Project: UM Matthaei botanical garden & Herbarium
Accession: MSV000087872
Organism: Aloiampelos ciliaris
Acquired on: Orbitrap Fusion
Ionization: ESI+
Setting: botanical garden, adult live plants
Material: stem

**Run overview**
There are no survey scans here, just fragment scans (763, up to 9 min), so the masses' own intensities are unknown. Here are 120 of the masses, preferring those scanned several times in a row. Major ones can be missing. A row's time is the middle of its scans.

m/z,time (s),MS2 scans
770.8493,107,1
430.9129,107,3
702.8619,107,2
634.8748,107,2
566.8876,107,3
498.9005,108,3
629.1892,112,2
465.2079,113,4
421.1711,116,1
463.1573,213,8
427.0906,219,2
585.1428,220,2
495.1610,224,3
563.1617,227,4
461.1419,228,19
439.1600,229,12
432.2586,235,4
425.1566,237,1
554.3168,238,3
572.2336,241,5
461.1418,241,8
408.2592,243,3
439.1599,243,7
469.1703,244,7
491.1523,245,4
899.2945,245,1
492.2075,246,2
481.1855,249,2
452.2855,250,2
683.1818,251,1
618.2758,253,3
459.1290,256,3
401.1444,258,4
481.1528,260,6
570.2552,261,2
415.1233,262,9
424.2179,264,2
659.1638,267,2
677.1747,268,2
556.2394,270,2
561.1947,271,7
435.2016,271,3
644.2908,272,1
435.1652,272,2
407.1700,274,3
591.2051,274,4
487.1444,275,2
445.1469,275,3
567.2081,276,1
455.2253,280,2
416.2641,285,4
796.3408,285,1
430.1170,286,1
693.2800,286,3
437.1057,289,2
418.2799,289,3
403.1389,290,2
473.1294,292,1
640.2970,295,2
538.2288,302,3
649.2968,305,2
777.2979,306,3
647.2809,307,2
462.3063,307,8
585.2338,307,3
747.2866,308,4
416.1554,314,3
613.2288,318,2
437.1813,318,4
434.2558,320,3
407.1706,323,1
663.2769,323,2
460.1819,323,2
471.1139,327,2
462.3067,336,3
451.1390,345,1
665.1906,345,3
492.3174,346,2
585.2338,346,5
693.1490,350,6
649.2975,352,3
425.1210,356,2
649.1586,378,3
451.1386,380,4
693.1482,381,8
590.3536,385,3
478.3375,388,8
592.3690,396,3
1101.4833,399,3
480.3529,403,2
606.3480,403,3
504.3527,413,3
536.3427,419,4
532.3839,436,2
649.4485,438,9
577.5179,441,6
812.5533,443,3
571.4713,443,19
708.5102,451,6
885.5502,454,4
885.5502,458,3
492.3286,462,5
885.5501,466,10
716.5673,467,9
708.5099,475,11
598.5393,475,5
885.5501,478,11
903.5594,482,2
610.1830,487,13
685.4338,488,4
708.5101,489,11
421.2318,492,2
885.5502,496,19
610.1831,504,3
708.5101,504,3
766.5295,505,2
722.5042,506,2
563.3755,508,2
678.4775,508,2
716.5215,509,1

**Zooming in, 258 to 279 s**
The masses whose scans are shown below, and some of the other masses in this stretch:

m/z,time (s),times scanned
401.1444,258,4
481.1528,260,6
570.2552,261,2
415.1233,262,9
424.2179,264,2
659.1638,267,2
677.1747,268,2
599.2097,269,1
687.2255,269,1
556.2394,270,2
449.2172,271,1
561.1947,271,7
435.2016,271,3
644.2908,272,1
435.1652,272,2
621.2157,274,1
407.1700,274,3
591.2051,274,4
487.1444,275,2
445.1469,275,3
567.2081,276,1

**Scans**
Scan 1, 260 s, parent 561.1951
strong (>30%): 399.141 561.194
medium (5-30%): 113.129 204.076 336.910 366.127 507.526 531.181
Likely formula C26H34O12 ([M+Na]+, ion C26H34NaO12+).
Possible structures for C26H34O12 [M+Na]+ (probability): COc1cc(CCCO)ccc1OC(CO)C(=O)c1ccc(OC2OC(CO)C(O)C(O)C2O)c(OC)c1 (in silico) 0.14 | not listed 0.86
Peaks: 366.127: C16H23NaO8+• | 399.141: C20H24NaO7+ | 561.194: precursor

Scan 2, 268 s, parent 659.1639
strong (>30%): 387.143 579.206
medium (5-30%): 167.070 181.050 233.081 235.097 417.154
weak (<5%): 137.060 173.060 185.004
Composition C28H35O16S+; not identified further. This ion alone may not settle the call.
Peaks: 167.070: C9H11O3+ | 181.050: C9H9O4+ | 233.081: C13H13O4+ | 235.097: C13H15O4+ | 579.206: C28H35O13+ (loss of SO3)

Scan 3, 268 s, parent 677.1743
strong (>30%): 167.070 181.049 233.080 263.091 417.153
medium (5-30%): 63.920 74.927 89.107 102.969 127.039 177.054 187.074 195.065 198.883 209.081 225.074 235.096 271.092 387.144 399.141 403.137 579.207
Likely formula C28H36O17S ([M+H]+, ion C28H37O17S+). Likely class: Lignan glycosides.
Peaks: 127.039: C6H7O3+ | 167.070: C9H11O3+ | 177.054: C10H9O3+ | 181.049: C9H9O4+ | 195.065: C10H11O4+ | 209.081: C11H13O4+ | 225.074: C15H13S+ | 233.080: C13H13O4+ | 235.096: C13H15O4+ | 263.091: C14H15O5+ | 387.144: C21H23O7+ | 399.141: C26H23O2S+ | 579.207: C28H35O13+ (loss of H2O4S)

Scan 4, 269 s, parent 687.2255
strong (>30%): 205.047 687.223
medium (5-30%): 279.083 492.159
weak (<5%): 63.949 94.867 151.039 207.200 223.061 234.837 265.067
Tentative composition C32H40NaO15+.
Peaks: 151.039: C8H7O3+ | 205.047: C9H10NaO4+ | 279.083: C12H16NaO6+ | 492.159: C22H29NaO11+• | 687.223: precursor

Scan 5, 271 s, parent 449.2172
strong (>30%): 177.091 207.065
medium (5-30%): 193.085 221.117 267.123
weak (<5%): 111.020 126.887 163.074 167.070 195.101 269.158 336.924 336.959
Tentative composition C24H33O8+.
Peaks: 177.091: C11H13O2+ | 193.085: C11H13O3+ | 207.065: C11H11O4+ | 221.117: C13H17O3+ | 267.123: C14H19O5+

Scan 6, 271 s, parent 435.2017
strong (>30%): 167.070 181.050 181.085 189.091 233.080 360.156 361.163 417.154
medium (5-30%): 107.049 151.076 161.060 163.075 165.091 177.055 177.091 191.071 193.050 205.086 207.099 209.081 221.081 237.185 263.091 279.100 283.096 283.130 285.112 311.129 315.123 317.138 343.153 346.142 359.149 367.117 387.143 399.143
Likely formula C23H30O8 ([M+H]+, ion C23H31O8+).
Peaks: 107.049: C7H7O+ | 151.076: C9H11O2+ | 161.060: C10H9O2+ | 163.075: C10H11O2+ | 165.091: C10H13O2+ | 167.070: C9H11O3+ | 177.055: C10H9O3+ | 177.091: C11H13O2+ | 181.050: C9H9O4+ | 181.085: C10H13O3+ | 189.091: C12H13O2+ | 191.071: C11H11O3+ | 193.050: C10H9O4+ | 205.086: C12H13O3+ | 209.081: C11H13O4+ | 221.081: C12H13O4+ | 233.080: C13H13O4+ | 237.185: C15H25O2+ | 263.091: C14H15O5+ | 285.112: C17H17O4+ | 315.123: C18H19O5+ | 317.138: C18H21O5+ | 343.153: C20H23O5+ (loss of C3H8O3) | 346.142: C19H22O6+• | 359.149: C20H23O6+ (loss of C3H8O2) | 360.156: C20H24O6+• | 361.163: C20H25O6+ (loss of C3H6O2) | 387.143: C21H23O7+

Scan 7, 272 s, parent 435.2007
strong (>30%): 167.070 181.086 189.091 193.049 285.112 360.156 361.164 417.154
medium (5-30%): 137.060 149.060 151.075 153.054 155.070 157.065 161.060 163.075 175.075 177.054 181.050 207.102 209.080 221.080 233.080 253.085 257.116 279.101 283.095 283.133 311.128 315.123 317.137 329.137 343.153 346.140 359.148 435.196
Composition C23H31O8+; not identified further.
Peaks: 137.060: C8H9O2+ | 149.060: C9H9O2+ | 151.075: C9H11O2+ | 153.054: C8H9O3+ | 155.070: C8H11O3+ | 157.065: C11H9O+ | 161.060: C10H9O2+ | 163.075: C10H11O2+ | 167.070: C9H11O3+ | 175.075: C11H11O2+ | 177.054: C10H9O3+ | 181.050: C9H9O4+ | 181.086: C10H13O3+ | 189.091: C12H13O2+ | 193.049: C10H9O4+ | 207.102: C12H15O3+ | 221.080: C12H13O4+ | 233.080: C13H13O4+ | 283.133: C18H19O3+ | 285.112: C17H17O4+ | 315.123: C18H19O5+ | 317.137: C18H21O5+ | 329.137: C19H21O5+ | 343.153: C20H23O5+ (loss of C3H8O3) | 346.140: C19H22O6+• | 359.148: C20H23O6+ (loss of C3H8O2) | 360.156: C20H24O6+• | 361.164: C20H25O6+ (loss of C3H6O2)

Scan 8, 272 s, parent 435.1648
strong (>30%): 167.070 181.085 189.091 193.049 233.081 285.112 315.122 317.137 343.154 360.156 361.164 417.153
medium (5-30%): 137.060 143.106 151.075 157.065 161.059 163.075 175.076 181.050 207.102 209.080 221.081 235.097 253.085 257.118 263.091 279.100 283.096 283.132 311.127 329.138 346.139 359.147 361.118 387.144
Likely formula C22H26O9 ([M+H]+, ion C22H27O9+).
Peaks: 137.060: C8H9O2+ | 143.106: C8H15O2+ | 151.075: C9H11O2+ | 157.065: C11H9O+ | 161.059: C10H9O2+ | 163.075: C10H11O2+ | 167.070: C9H11O3+ | 175.076: C11H11O2+ | 181.050: C9H9O4+ | 181.085: C10H13O3+ | 189.091: C12H13O2+ | 193.049: C10H9O4+ | 207.102: C12H15O3+ | 209.080: C11H13O4+ | 221.081: C12H13O4+ | 233.081: C13H13O4+ | 235.097: C13H15O4+ | 253.085: C16H13O3+ | 257.118: C16H17O3+ | 263.091: C14H15O5+ | 283.096: C17H15O4+ | 283.132: C18H19O3+ | 285.112: C17H17O4+ | 311.127: C19H19O4+ | 315.122: C18H19O5+ | 317.137: C18H21O5+ | 329.138: C19H21O5+ | 343.154: C20H23O5+ (loss of C2H4O4) | 360.156: C20H24O6+• | 361.164: C20H25O6+ (loss of C2H2O3) | 387.144: C21H23O7+ (loss of CH4O2) | 417.153: C22H25O8+ (loss of H2O)

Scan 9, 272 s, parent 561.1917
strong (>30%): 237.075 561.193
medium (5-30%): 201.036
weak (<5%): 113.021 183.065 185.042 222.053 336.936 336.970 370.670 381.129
Likely formula C26H34O12 ([M+Na]+, ion C26H34NaO12+).
Peaks: 185.042: C6H10NaO5+ | 201.036: C6H10NaO6+ | 237.075: C12H13O5+ | 381.129: C20H22NaO6+ | 561.193: precursor

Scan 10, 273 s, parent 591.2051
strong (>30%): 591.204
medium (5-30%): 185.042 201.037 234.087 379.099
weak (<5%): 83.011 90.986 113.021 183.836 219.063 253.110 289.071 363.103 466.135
Likely formula C27H36O13 ([M+Na]+, ion C27H36NaO13+).
Peaks: 83.011: C2H4NaO2+ | 113.021: C3H6NaO3+ | 185.042: C6H10NaO5+ | 201.037: C6H10NaO6+ | 219.063: C10H12NaO4+ | 234.087: C11H15NaO4+• | 289.071: C15H13O6+ | 379.099: C16H20NaO9+ | 591.204: precursor

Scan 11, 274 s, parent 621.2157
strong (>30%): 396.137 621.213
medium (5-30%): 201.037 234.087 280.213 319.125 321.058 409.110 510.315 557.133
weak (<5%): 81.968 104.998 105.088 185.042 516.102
Tentative composition C28H38NaO14+. This scan alone may not settle the call.
Peaks: 185.042: C6H10NaO5+ | 201.037: C6H10NaO6+ | 234.087: C11H15NaO4+• | 319.125: C10H23O11+ | 321.058: C13H14NaO8+ | 409.110: C17H22NaO10+ | 621.213: precursor

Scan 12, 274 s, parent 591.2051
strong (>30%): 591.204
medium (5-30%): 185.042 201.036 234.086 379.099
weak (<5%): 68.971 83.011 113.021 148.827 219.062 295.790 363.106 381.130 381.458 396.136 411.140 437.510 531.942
Likely formula C27H36O13 ([M+Na]+, ion C27H36NaO13+).
Peaks: 83.011: C2H4NaO2+ | 113.021: C3H6NaO3+ | 185.042: C6H10NaO5+ | 201.036: C6H10NaO6+ | 219.062: C10H12NaO4+ | 234.086: C11H15NaO4+• | 363.106: C16H20NaO8+ | 379.099: C16H20NaO9+ | 381.130: C20H22NaO6+ | 411.140: C21H24NaO7+ | 591.204: precursor

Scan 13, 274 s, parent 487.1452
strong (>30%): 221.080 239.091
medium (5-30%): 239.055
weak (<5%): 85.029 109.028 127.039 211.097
Precursor ion composition C21H27O13+; no structure assigned.
Peaks: 221.080: C12H13O4+ | 239.055: C11H11O6+ | 239.091: C12H15O5+

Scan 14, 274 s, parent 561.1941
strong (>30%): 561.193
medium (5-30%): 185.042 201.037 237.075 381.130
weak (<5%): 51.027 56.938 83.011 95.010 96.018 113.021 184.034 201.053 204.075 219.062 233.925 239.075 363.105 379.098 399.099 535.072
Likely formula C26H34O12 ([M+Na]+, ion C26H34NaO12+).
Peaks: 83.011: C2H4NaO2+ | 95.010: C3H4NaO2+ | 113.021: C3H6NaO3+ | 185.042: C6H10NaO5+ | 201.037: C6H10NaO6+ | 201.053: C10H10NaO3+ | 219.062: C10H12NaO4+ | 237.075: C12H13O5+ | 239.075: C8H15O8+ | 363.105: C16H20NaO8+ | 381.130: C20H22NaO6+ | 561.193: precursor

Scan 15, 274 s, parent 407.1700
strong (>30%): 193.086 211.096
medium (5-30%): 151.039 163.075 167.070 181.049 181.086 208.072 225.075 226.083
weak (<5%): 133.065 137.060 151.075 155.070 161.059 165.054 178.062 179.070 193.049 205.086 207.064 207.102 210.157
[M+H]+ of C21H26O8; a weak lead is COc1cc(CCCO)ccc1OC(CO)C(=O)c1cc(OC)c(O)c(OC)c1 or something close to it.
Possible structures for C21H26O8 [M+H]+ (probability): COc1cc(CCCO)ccc1OC(CO)C(=O)c1cc(OC)c(O)c(OC)c1 0.26 | not listed 0.74
Peaks: 151.039: C8H7O3+ | 163.075: C10H11O2+ | 167.070: C9H11O3+ | 181.049: C9H9O4+ | 181.086: C10H13O3+ | 193.086: C11H13O3+ | 211.096: C11H15O4+ | 225.075: C11H13O5+

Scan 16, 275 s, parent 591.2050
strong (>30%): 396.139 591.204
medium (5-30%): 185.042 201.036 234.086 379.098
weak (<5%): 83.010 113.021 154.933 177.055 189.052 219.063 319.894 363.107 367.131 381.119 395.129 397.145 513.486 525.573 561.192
Tentative composition C27H36NaO13+.
Peaks: 83.010: C2H4NaO2+ | 113.021: C3H6NaO3+ | 177.055: C10H9O3+ | 185.042: C6H10NaO5+ | 189.052: C9H10NaO3+ | 201.036: C6H10NaO6+ | 219.063: C10H12NaO4+ | 234.086: C11H15NaO4+• | 381.119: C18H21O9+ | 396.139: C17H25NaO9+• | 561.192: C26H34NaO12+ (loss of CH2O) | 591.204: precursor

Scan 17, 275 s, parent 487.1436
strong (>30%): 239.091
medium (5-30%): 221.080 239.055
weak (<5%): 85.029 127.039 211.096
Ranked ion formulas (unconfirmed): C21H27O13+ 0.80; C25H29O6P2+ 0.16. Under C21H27O13+: assigned product ions: 239.091 C12H15O5+, 239.055 C11H11O6+, 221.080 C12H13O4+. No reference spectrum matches.

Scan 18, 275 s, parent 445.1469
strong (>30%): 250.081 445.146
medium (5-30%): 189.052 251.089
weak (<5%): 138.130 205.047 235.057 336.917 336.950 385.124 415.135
Likely formula C21H26O9 ([M+Na]+, ion C21H26NaO9+).
Possible structures for C21H26O9 [M+Na]+ (probability): COc1cc(C(=O)C(CO)Oc2c(OC)cc(CC(O)CO)cc2OC)ccc1O (in silico) 0.11 | COc1cc(C(=O)C(CO)Oc2c(OC)cc(C(O)CCO)cc2OC)ccc1O (in silico) 0.05 | not listed 0.84
Peaks: 189.052: C9H10NaO3+ | 250.081: C11H15NaO5+• | 251.089: C11H16NaO5+ | 415.135: C20H24NaO8+ (loss of CH2O) | 445.146: precursor

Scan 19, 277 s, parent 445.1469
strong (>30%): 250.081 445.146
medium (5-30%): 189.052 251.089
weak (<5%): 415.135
Likely formula C21H26O9 ([M+Na]+, ion C21H26NaO9+).
Possible structures for C21H26O9 [M+Na]+ (probability): COc1cc(C(=O)C(CO)Oc2c(OC)cc(CC(O)CO)cc2OC)ccc1O (in silico) 0.11 | COc1cc(C(=O)C(CO)Oc2c(OC)cc(C(O)CCO)cc2OC)ccc1O (in silico) 0.05 | not listed 0.84
Peaks: 189.052: C9H10NaO3+ | 250.081: C11H15NaO5+• | 251.089: C11H16NaO5+ | 445.146: precursor

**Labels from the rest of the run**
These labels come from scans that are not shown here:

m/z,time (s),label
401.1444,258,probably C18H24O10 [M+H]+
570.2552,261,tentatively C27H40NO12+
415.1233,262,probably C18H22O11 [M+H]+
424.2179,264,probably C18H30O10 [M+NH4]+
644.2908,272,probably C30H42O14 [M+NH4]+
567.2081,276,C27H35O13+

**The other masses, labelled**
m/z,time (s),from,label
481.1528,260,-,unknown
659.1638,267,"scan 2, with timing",probably [M+H-H2O]+ of the molecule that gives 677.1747 (C28H36O17S)
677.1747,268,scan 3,probably C28H36O17S [M+H]+
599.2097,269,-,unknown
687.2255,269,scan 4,tentatively C32H40NaO15+
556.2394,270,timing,probably [M+NH4]+ of the molecule that gives 561.1947 (C26H34O12)
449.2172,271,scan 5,tentatively C24H33O8+
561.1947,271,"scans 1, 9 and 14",probably C26H34O12 [M+Na]+
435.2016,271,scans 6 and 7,probably C23H30O8 [M+H]+
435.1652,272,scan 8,probably C22H26O9 [M+H]+
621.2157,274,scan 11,tentatively C28H38NaO14+
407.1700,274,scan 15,"tentatively COc1cc(CCCO)ccc1OC(CO)C(=O)c1cc(OC)c(O)c(OC)c1 or an isomer, C21H26O8 [M+H]+"
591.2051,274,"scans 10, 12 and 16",probably C27H36O13 [M+Na]+
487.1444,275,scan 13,C21H27O13+
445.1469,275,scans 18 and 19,probably C21H26O9 [M+Na]+

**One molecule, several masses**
- At 268 s, 2 masses probably come from one molecule, C28H36O17S: 677.1747 [M+H]+ and 659.1638 [M+H-H2O]+.
- At 271 s, 2 masses probably come from one molecule, C26H34O12: 561.1947 [M+Na]+ and 556.2394 [M+NH4]+.